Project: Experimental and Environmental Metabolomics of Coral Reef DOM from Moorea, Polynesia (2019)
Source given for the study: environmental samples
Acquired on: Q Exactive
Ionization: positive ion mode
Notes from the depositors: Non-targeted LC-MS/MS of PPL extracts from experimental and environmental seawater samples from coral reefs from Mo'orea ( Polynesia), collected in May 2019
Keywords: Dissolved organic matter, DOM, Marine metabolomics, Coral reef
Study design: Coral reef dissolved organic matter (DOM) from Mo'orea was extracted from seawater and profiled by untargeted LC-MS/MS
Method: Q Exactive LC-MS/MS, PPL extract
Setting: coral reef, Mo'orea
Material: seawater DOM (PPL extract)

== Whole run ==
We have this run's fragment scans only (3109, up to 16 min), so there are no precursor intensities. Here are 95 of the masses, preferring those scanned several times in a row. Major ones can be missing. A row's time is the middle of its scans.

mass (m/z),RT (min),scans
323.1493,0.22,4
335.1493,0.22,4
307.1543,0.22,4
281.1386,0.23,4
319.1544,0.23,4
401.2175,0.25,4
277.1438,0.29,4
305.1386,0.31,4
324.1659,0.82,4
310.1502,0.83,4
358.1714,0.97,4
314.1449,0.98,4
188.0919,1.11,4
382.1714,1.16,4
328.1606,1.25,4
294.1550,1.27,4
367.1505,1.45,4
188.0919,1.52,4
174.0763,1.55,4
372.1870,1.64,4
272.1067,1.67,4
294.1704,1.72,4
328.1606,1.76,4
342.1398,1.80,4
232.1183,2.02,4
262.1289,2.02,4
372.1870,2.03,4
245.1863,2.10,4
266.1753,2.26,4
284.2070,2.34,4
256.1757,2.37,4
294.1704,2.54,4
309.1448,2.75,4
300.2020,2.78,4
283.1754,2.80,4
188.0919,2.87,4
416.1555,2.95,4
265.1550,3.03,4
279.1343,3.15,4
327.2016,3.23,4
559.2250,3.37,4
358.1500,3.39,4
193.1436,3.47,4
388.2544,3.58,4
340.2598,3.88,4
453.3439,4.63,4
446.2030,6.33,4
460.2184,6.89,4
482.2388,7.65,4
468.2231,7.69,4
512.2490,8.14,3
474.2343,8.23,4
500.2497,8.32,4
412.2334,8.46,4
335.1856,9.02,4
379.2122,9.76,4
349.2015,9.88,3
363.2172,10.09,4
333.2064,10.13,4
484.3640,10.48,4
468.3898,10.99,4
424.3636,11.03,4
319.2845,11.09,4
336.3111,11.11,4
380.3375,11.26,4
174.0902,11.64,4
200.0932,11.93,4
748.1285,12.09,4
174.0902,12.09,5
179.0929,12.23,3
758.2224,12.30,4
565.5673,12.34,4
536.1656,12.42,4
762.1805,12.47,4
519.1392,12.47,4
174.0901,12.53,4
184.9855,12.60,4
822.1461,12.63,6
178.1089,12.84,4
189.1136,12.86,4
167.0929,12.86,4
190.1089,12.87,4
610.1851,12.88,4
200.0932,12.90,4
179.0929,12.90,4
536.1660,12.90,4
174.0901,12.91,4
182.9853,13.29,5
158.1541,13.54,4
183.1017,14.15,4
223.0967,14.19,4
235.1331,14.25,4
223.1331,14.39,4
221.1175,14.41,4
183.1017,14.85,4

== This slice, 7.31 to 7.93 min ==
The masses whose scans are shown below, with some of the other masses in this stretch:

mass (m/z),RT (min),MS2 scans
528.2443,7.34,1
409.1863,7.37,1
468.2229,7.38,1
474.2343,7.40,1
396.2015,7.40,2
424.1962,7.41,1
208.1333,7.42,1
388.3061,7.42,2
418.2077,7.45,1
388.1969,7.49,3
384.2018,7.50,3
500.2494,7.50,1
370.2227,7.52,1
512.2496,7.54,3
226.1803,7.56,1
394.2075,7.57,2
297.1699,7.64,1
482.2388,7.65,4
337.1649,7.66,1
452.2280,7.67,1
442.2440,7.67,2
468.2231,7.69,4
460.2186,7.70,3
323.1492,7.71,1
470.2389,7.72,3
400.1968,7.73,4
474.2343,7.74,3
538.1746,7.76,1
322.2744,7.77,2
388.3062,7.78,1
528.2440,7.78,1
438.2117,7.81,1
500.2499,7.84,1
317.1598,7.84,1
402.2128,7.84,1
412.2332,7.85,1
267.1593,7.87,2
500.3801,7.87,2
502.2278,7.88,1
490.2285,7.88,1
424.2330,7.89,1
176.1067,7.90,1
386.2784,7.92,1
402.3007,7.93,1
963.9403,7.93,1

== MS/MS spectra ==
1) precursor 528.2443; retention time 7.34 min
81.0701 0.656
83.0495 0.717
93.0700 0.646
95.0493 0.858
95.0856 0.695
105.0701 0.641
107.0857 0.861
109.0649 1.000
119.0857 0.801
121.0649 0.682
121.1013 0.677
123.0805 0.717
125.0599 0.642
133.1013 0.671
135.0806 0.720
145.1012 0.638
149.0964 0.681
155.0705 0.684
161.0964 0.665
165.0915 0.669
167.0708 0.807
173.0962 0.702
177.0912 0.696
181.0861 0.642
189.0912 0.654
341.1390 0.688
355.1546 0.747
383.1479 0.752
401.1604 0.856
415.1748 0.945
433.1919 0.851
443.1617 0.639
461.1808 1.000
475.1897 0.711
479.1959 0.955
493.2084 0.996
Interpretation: Likely formula C25H34O11 ([M+NH4]+, ion C25H38NO11+).
Fragment ions: 81.0701 C6H9+ | 83.0495 C5H7O+ | 93.0700 C7H9+ | 95.0493 C6H7O+ | 95.0856 C7H11+ | 105.0701 C8H9+ | 107.0857 C8H11+ | 109.0649 C7H9O+ | 119.0857 C9H11+ | 121.0649 C8H9O+ | 121.1013 C9H13+ | 123.0805 C8H11O+ | 125.0599 C7H9O2+ | 133.1013 C10H13+ | 135.0806 C9H11O+ | 145.1012 C11H13+ | 149.0964 C10H13O+ | 155.0705 C8H11O3+ | 161.0964 C11H13O+ | 165.0915 C10H13O2+ | 167.0708 C9H11O3+ | 173.0962 C12H13O+ | 177.0912 C11H13O2+ | 181.0861 C10H13O3+ | 189.0912 C12H13O2+ | 401.1604 C22H25O7+ | 415.1748 C23H27O7+ | 461.1808 C24H29O9+ | 493.2084 C25H33O10+ (H2O + NH3 lost)

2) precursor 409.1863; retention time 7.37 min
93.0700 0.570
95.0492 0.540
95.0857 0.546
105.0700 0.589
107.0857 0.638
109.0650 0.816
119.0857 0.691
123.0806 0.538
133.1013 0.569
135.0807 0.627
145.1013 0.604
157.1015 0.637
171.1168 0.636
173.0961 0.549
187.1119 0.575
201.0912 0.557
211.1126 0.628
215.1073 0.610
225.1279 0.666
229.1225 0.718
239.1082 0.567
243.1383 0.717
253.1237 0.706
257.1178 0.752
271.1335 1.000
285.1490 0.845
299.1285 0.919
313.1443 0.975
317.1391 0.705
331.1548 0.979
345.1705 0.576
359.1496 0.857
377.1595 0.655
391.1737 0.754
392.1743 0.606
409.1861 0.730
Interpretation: Composition C21H29O8+; not identified further.
Fragment ions: 93.0700 C7H9+ | 95.0492 C6H7O+ | 95.0857 C7H11+ | 105.0700 C8H9+ | 107.0857 C8H11+ | 109.0650 C7H9O+ | 119.0857 C9H11+ | 123.0806 C8H11O+ | 133.1013 C10H13+ | 135.0807 C9H11O+ | 145.1013 C11H13+ | 157.1015 C12H13+ | 171.1168 C13H15+ | 173.0961 C12H13O+ | 187.1119 C13H15O+ | 201.0912 C13H13O2+ | 211.1126 C15H15O+ | 215.1073 C14H15O2+ | 225.1279 C16H17O+ | 229.1225 C15H17O2+ | 243.1383 C16H19O2+ | 257.1178 C16H17O3+ | 271.1335 C17H19O3+ | 285.1490 C18H21O3+ | 299.1285 C18H19O4+ | 313.1443 C19H21O4+ | 317.1391 C18H21O5+ (C3H8O3 lost) | 331.1548 C19H23O5+ (C2H6O3 lost) | 345.1705 C20H25O5+ (CH2O2 + H2O lost) | 359.1496 C20H23O6+ | 377.1595 C20H25O7+ (CH4O lost) | 409.1861 precursor

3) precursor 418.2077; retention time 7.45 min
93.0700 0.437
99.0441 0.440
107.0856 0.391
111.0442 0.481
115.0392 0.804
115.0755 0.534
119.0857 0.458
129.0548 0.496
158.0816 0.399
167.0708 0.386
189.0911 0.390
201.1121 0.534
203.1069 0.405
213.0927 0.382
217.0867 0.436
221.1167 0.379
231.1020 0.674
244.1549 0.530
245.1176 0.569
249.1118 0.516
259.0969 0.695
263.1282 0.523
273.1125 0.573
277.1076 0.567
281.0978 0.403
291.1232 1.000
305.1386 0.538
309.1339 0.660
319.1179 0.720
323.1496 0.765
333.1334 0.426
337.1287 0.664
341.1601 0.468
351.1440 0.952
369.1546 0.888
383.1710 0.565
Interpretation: Ion formula probably C19H32NO9+.
Fragment ions: 93.0700 C7H9+ | 99.0441 C5H7O2+ | 107.0856 C8H11+ | 111.0442 C6H7O2+ | 115.0392 C5H7O3+ | 115.0755 C6H11O2+ | 119.0857 C9H11+ | 129.0548 C6H9O3+ | 158.0816 C7H12NO3+ | 167.0708 C9H11O3+ | 189.0911 C12H13O2+ | 201.1121 C10H17O4+ | 203.1069 C13H15O2+ | 217.0867 C13H13O3+ | 221.1167 C13H17O3+ | 244.1549 C12H22NO4+ | 273.1125 C16H17O4+ | 291.1232 C16H19O5+ | 305.1386 C17H21O5+ | 309.1339 C16H21O6+ | 319.1179 C17H19O6+ | 323.1496 C17H23O6+ | 333.1334 C18H21O6+ | 337.1287 C17H21O7+ | 341.1601 C17H25O7+ (C2H7NO2 lost) | 351.1440 C18H23O7+ | 369.1546 C18H25O8+ | 383.1710 C19H27O8+ (H2O + NH3 lost)

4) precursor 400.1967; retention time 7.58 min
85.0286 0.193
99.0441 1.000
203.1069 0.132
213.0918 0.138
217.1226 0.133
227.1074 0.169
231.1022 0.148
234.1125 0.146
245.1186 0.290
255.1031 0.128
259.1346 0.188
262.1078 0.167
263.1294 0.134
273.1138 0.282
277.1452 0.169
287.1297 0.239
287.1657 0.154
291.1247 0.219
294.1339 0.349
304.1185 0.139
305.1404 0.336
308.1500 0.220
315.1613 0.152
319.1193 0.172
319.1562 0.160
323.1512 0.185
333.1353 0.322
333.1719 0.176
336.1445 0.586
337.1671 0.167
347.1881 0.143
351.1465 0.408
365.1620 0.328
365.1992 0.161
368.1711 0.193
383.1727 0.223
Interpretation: Composition C19H30NO8+; not identified further. This scan alone may not settle the call.

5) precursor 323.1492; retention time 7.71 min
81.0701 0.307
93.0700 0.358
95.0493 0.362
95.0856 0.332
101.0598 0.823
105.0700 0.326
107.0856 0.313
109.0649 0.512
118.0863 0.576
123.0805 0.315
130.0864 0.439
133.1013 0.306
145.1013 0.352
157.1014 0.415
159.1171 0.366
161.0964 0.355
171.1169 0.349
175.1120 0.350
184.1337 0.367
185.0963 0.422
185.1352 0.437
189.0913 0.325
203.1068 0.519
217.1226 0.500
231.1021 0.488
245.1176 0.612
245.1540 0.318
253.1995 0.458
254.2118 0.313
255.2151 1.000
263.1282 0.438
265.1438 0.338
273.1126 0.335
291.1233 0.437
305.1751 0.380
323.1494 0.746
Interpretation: Likely formula C17H22O6 ([M+H]+, ion C17H23O6+).
Fragment ions: 81.0701 C6H9+ | 93.0700 C7H9+ | 95.0493 C6H7O+ | 95.0856 C7H11+ | 101.0598 C5H9O2+ | 105.0700 C8H9+ | 107.0856 C8H11+ | 109.0649 C7H9O+ | 123.0805 C8H11O+ | 133.1013 C10H13+ | 145.1013 C11H13+ | 157.1014 C12H13+ | 159.1171 C12H15+ | 161.0964 C11H13O+ | 171.1169 C13H15+ | 175.1120 C12H15O+ | 185.0963 C13H13O+ | 189.0913 C12H13O2+ | 203.1068 C13H15O2+ | 217.1226 C14H17O2+ | 231.1021 C14H15O3+ (C3H8O3 lost) | 245.1176 C15H17O3+ (C2H6O3 lost) | 245.1540 C16H21O2+ (CH2O4 lost) | 263.1282 C15H19O4+ (C2H4O2 lost) | 265.1438 C15H21O4+ (C2H2O2 lost) | 273.1126 C16H17O4+ | 291.1233 C16H19O5+ (CH4O lost) | 323.1494 precursor

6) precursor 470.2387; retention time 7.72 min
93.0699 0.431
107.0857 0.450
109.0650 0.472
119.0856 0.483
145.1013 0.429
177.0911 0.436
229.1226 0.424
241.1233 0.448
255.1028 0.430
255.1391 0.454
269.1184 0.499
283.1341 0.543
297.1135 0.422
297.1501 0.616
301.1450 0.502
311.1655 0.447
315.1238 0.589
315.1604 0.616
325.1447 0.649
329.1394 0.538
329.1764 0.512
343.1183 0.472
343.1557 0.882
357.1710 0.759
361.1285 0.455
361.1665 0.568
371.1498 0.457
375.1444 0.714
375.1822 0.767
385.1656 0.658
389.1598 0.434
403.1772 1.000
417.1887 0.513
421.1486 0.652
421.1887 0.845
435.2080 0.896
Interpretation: Likely formula C23H32O9 ([M+NH4]+, ion C23H36NO9+).

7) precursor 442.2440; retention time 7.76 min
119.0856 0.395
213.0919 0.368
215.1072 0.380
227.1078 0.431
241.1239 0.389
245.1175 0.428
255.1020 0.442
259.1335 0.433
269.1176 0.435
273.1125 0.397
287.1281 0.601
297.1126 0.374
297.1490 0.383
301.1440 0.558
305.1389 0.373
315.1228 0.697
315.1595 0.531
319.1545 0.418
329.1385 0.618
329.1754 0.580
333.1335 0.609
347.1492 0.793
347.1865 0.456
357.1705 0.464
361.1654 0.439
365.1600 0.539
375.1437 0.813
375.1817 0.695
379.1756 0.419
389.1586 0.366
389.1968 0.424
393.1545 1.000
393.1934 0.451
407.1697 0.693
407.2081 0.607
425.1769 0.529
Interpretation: Likely formula C22H32O8 ([M+NH4]+, ion C22H36NO8+).

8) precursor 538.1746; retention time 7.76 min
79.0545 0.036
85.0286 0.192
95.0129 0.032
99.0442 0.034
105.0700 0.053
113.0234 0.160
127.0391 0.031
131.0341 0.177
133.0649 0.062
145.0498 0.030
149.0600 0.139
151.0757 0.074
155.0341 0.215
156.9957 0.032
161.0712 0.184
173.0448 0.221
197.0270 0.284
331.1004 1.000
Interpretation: Tentative formulas, best first: C25H32NO10S+, score 0.51. Under C25H32NO10S+: fragment formulas: 331.1004 C18H19O4S+, 197.0270 C9H9O3S+, 173.0448 C7H9O5+, 155.0341 C7H7O4+, 151.0757 C9H11O2+, 149.0600 C9H9O2+, 133.0649 C9H9O+, 131.0341 C5H7O4+, 113.0234 C5H5O3+, 105.0700 C8H9+, 85.0286 C4H5O2+. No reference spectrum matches.

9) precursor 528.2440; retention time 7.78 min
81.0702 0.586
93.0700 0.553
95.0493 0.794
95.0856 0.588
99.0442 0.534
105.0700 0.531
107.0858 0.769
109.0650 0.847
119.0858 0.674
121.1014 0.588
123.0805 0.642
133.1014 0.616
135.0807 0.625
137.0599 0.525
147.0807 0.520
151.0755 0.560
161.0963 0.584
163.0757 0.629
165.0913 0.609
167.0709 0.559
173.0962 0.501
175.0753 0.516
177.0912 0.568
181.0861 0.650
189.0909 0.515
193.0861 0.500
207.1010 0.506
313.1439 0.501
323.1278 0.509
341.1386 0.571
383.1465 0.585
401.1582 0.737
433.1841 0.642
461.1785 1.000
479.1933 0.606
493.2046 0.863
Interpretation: Likely formula C25H34O11 ([M+NH4]+, ion C25H38NO11+).
Fragment ions: 81.0702 C6H9+ | 93.0700 C7H9+ | 95.0493 C6H7O+ | 95.0856 C7H11+ | 99.0442 C5H7O2+ | 105.0700 C8H9+ | 107.0858 C8H11+ | 109.0650 C7H9O+ | 119.0858 C9H11+ | 121.1014 C9H13+ | 123.0805 C8H11O+ | 133.1014 C10H13+ | 135.0807 C9H11O+ | 137.0599 C8H9O2+ | 147.0807 C10H11O+ | 151.0755 C9H11O2+ | 161.0963 C11H13O+ | 163.0757 C10H11O2+ | 165.0913 C10H13O2+ | 167.0709 C9H11O3+ | 173.0962 C12H13O+ | 175.0753 C11H11O2+ | 177.0912 C11H13O2+ | 181.0861 C10H13O3+ | 189.0909 C12H13O2+ | 193.0861 C11H13O3+ | 207.1010 C12H15O3+ | 479.1933 C24H31O10+

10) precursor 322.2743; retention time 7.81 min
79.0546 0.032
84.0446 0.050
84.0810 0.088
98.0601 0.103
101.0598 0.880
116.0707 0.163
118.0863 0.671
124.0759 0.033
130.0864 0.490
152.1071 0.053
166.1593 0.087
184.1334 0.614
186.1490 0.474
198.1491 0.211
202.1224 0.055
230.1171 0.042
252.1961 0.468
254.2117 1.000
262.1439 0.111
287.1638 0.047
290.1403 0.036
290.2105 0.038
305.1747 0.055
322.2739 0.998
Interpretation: Likely formula C20H35NO2 ([M+H]+, ion C20H36NO2+).
Fragment ions: 84.0446 C4H6NO+ | 84.0810 C5H10N+ | 98.0601 C5H8NO+ | 101.0598 C5H9O2+ | 116.0707 C5H10NO2+ | 118.0863 C5H12NO2+ | 130.0864 C6H12NO2+ | 152.1071 C9H14NO+ | 166.1593 C11H20N+ | 184.1334 C10H18NO2+ | 186.1490 C10H20NO2+ | 198.1491 C11H20NO2+ | 252.1961 C15H26NO2+ (C5H10 lost) | 254.2117 C15H28NO2+ (C5H8 lost) | 322.2739 precursor

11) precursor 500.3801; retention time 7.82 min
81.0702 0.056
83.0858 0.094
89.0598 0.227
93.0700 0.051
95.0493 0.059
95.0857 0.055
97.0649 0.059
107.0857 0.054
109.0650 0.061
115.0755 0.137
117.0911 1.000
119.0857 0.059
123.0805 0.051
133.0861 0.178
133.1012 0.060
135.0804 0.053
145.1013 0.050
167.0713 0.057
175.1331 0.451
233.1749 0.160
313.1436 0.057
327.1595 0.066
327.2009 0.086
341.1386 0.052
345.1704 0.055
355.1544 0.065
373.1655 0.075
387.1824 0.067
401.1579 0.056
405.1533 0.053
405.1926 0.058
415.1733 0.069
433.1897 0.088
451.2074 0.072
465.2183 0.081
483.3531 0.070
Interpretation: [M+NH4]+ of C24H50O9; a weak lead is PPG (8), CC(O)COC(C)COC(C)COC(C)COC(C)COC(C)COC(C)COC(C)CO or something close to it. Class: Organooxygen compounds.
Possible structures for C24H50O9 [M+NH4]+ (probability): 45% PPG (8), CC(O)COC(C)COC(C)COC(C)COC(C)COC(C)COC(C)COC(C)CO | 55% not listed
Fragment ions: 81.0702 C6H9+ | 83.0858 C6H11+ | 89.0598 C4H9O2+ | 93.0700 C7H9+ | 95.0493 C6H7O+ | 95.0857 C7H11+ | 97.0649 C6H9O+ | 107.0857 C8H11+ | 109.0650 C7H9O+ | 115.0755 C6H11O2+ | 117.0911 C6H13O2+ | 119.0857 C9H11+ | 123.0805 C8H11O+ | 133.0861 C6H13O3+ | 133.1012 C10H13+ | 135.0804 C9H11O+ | 145.1013 C11H13+ | 167.0713 C9H11O3+ | 175.1331 C9H19O3+ | 233.1749 C12H25O4+ | 327.2009 C14H31O8+ | 483.3531 C24H51O9+ (NH3 lost)

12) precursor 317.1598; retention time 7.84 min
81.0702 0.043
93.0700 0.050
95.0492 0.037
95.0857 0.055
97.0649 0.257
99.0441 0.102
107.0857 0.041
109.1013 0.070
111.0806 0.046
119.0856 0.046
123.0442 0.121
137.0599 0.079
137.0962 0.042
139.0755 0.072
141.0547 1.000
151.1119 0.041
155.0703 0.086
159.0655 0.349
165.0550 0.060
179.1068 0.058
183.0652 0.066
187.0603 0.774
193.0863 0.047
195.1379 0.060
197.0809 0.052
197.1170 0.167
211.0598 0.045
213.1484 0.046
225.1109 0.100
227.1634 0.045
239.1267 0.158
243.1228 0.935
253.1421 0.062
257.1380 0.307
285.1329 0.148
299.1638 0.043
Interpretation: Likely formula C15H24O7 ([M+H]+, ion C15H25O7+).
Fragment ions: 81.0702 C6H9+ | 93.0700 C7H9+ | 95.0857 C7H11+ | 97.0649 C6H9O+ | 99.0441 C5H7O2+ | 107.0857 C8H11+ | 109.1013 C8H13+ | 111.0806 C7H11O+ | 119.0856 C9H11+ | 123.0442 C7H7O2+ | 137.0599 C8H9O2+ | 137.0962 C9H13O+ | 139.0755 C8H11O2+ | 141.0547 C7H9O3+ | 151.1119 C10H15O+ | 155.0703 C8H11O3+ | 159.0655 C7H11O4+ | 165.0550 C9H9O3+ | 179.1068 C11H15O2+ | 183.0652 C9H11O4+ | 187.0603 C8H11O5+ | 195.1379 C12H19O2+ | 197.0809 C10H13O4+ | 197.1170 C11H17O3+ | 213.1484 C12H21O3+ | 243.1228 C12H19O5+ (C3H6O2 lost) | 257.1380 C13H21O5+ (C2H4O2 lost) | 285.1329 C14H21O6+ (CH4O lost)

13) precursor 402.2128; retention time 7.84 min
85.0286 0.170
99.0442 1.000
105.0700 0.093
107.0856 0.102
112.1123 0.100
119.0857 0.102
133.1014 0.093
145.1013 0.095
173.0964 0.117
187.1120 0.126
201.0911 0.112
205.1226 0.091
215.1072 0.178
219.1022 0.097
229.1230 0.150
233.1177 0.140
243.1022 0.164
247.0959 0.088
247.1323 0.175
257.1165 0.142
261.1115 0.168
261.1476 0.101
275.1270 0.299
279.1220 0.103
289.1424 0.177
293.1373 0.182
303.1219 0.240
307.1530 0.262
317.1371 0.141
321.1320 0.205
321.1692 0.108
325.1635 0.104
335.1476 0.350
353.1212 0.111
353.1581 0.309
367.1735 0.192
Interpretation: Likely formula C19H28O8 ([M+NH4]+, ion C19H32NO8+).

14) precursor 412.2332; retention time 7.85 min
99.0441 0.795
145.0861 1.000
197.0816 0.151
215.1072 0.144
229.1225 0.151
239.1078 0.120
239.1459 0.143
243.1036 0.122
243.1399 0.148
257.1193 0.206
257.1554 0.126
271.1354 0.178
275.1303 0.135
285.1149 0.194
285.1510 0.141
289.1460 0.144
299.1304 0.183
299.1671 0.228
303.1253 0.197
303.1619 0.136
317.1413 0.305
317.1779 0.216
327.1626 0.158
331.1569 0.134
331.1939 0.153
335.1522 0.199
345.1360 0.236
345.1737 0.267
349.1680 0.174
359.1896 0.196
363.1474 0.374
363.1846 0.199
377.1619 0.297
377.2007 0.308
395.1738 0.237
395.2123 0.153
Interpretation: Composition C21H34NO7+; not identified further. This scan alone may not settle the call.

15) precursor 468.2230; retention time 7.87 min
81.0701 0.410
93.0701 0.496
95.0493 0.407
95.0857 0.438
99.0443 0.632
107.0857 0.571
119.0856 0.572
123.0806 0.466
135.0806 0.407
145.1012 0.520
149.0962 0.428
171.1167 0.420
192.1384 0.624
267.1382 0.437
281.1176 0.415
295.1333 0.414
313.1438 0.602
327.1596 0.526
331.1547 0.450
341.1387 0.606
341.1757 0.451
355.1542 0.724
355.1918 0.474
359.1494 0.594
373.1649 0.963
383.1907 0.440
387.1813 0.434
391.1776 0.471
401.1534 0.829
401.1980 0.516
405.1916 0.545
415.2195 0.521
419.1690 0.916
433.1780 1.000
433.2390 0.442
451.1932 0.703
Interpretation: Composition C23H34NO9+; not identified further.
Fragment ions: 81.0701 C6H9+ | 93.0701 C7H9+ | 95.0493 C6H7O+ | 95.0857 C7H11+ | 99.0443 C5H7O2+ | 107.0857 C8H11+ | 119.0856 C9H11+ | 123.0806 C8H11O+ | 135.0806 C9H11O+ | 145.1012 C11H13+ | 149.0962 C10H13O+ | 171.1167 C13H15+ | 192.1384 C12H18NO+ | 327.1596 C20H23O4+ | 331.1547 C19H23O5+ | 341.1387 C20H21O5+ | 341.1757 C21H25O4+ | 355.1542 C21H23O5+ | 355.1918 C22H27O4+ | 359.1494 C20H23O6+ | 373.1649 C21H25O6+ | 387.1813 C22H27O6+ | 405.1916 C22H29O7+ (CH5NO2 lost) | 415.2195 C20H33NO8+•

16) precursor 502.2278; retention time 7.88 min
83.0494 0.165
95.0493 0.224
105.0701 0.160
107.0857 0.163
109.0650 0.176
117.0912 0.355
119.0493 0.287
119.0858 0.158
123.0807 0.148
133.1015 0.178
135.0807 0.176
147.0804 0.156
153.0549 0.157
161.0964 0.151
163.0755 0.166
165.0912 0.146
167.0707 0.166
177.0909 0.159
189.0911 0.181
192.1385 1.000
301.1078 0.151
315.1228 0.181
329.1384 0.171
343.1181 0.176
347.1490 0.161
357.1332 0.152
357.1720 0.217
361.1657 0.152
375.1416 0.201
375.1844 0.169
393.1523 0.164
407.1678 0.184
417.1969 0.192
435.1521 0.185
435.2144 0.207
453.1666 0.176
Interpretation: Ion formula probably C23H36NO11+. Another ion of the same compound would help confirm this.
Fragment ions: 83.0494 C5H7O+ | 95.0493 C6H7O+ | 105.0701 C8H9+ | 107.0857 C8H11+ | 109.0650 C7H9O+ | 117.0912 C6H13O2+ | 119.0493 C8H7O+ | 119.0858 C9H11+ | 123.0807 C8H11O+ | 133.1015 C10H13+ | 135.0807 C9H11O+ | 147.0804 C10H11O+ | 153.0549 C8H9O3+ | 161.0964 C11H13O+ | 163.0755 C10H11O2+ | 165.0912 C10H13O2+ | 167.0707 C9H11O3+ | 177.0909 C11H13O2+ | 189.0911 C12H13O2+ | 192.1385 C12H18NO+ | 357.1332 C20H21O6+ | 361.1657 C20H25O6+

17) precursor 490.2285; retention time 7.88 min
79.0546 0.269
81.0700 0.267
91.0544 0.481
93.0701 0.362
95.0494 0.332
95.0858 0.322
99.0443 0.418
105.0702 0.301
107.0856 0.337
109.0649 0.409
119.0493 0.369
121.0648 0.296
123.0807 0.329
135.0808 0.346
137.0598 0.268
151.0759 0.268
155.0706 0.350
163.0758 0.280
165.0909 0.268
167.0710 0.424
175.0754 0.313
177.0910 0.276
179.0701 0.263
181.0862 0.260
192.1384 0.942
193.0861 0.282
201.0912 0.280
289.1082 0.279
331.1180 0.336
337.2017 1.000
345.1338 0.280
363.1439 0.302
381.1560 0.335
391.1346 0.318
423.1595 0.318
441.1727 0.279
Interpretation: Ion formula probably C22H36NO11+.
Fragment ions: 79.0546 C6H7+ | 81.0700 C6H9+ | 91.0544 C7H7+ | 93.0701 C7H9+ | 95.0494 C6H7O+ | 95.0858 C7H11+ | 99.0443 C5H7O2+ | 105.0702 C8H9+ | 107.0856 C8H11+ | 109.0649 C7H9O+ | 119.0493 C8H7O+ | 121.0648 C8H9O+ | 123.0807 C8H11O+ | 135.0808 C9H11O+ | 137.0598 C8H9O2+ | 151.0759 C9H11O2+ | 155.0706 C8H11O3+ | 163.0758 C10H11O2+ | 165.0909 C10H13O2+ | 167.0710 C9H11O3+ | 175.0754 C11H11O2+ | 177.0910 C11H13O2+ | 179.0701 C10H11O3+ | 181.0862 C10H13O3+ | 192.1384 C12H18NO+ | 193.0861 C11H13O3+ | 201.0912 C13H13O2+ | 337.2017 C19H29O5+ | 345.1338 C19H21O6+ | 363.1439 C19H23O7+ | 381.1560 C19H25O8+

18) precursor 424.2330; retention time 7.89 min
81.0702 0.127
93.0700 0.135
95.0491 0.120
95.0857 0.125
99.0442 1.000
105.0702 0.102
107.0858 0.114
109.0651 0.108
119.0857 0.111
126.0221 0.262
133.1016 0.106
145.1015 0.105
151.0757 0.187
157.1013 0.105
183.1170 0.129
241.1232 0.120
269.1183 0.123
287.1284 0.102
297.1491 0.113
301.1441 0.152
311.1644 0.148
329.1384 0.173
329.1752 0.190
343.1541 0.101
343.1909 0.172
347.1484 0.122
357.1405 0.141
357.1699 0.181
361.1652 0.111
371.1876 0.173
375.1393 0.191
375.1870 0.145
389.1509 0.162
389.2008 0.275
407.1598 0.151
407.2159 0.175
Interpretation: Ion formula probably C22H34NO7+.
Fragment ions: 81.0702 C6H9+ | 93.0700 C7H9+ | 95.0491 C6H7O+ | 95.0857 C7H11+ | 99.0442 C5H7O2+ | 105.0702 C8H9+ | 107.0858 C8H11+ | 109.0651 C7H9O+ | 119.0857 C9H11+ | 133.1016 C10H13+ | 145.1015 C11H13+ | 151.0757 C9H11O2+ | 157.1013 C12H13+ | 183.1170 C14H15+ | 297.1491 C19H21O3+ | 311.1644 C20H23O3+ | 329.1384 C19H21O5+ | 329.1752 C20H25O4+ | 343.1541 C20H23O5+ | 343.1909 C21H27O4+ | 347.1484 C19H23O6+ | 357.1699 C21H25O5+ | 361.1652 C20H25O6+

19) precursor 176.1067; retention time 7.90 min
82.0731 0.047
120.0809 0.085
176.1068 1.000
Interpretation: Likely formula C11H13NO ([M+H]+, ion C11H14NO+). This scan alone may not settle the call.
Fragment ions: 120.0809 C8H10N+ (C3H4O lost) | 176.1068 precursor

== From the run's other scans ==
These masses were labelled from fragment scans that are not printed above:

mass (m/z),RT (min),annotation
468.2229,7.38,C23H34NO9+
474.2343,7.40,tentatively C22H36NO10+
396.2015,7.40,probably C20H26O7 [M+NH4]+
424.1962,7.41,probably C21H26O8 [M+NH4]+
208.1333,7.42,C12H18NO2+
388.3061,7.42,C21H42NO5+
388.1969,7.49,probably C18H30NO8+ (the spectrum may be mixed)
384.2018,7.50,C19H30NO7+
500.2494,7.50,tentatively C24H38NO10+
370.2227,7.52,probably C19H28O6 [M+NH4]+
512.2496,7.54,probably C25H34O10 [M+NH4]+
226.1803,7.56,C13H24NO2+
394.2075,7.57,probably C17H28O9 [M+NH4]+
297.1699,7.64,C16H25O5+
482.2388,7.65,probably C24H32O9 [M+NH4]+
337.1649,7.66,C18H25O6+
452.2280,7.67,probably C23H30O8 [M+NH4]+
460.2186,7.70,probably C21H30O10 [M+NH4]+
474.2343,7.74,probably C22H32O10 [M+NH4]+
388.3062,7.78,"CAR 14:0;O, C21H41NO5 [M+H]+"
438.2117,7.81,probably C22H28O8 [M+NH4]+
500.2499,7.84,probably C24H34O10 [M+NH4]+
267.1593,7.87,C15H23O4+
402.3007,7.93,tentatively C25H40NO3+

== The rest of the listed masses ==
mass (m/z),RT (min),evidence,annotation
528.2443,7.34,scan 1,probably C25H34O11 [M+NH4]+
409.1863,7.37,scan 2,C21H29O8+
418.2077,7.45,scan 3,tentatively C19H32NO9+
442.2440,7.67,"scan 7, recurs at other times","probably C22H32O8 [M+NH4]+ (perhaps background, or a peak's tail)"
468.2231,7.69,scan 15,C23H34NO9+
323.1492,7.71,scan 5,probably C17H22O6 [M+H]+
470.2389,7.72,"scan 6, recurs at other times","probably C23H32O9 [M+NH4]+ (perhaps background, or a peak's tail)"
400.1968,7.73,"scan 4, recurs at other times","probably C19H30NO8+ (perhaps background, or a peak's tail)"
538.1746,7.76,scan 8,unknown
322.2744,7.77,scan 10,probably C20H35NO2 [M+H]+
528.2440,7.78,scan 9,probably C25H34O11 [M+NH4]+
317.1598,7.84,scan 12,probably C15H24O7 [M+H]+
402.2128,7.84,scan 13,probably C19H28O8 [M+NH4]+
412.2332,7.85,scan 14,probably C21H34NO7+
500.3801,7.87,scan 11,"tentatively PPG (8) or an isomer, C24H50O9 [M+NH4]+, usually a lab contaminant"
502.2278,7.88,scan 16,tentatively C23H36NO11+
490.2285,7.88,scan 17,tentatively C22H36NO11+
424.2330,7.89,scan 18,tentatively C22H34NO7+
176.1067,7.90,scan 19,probably C11H13NO [M+H]+
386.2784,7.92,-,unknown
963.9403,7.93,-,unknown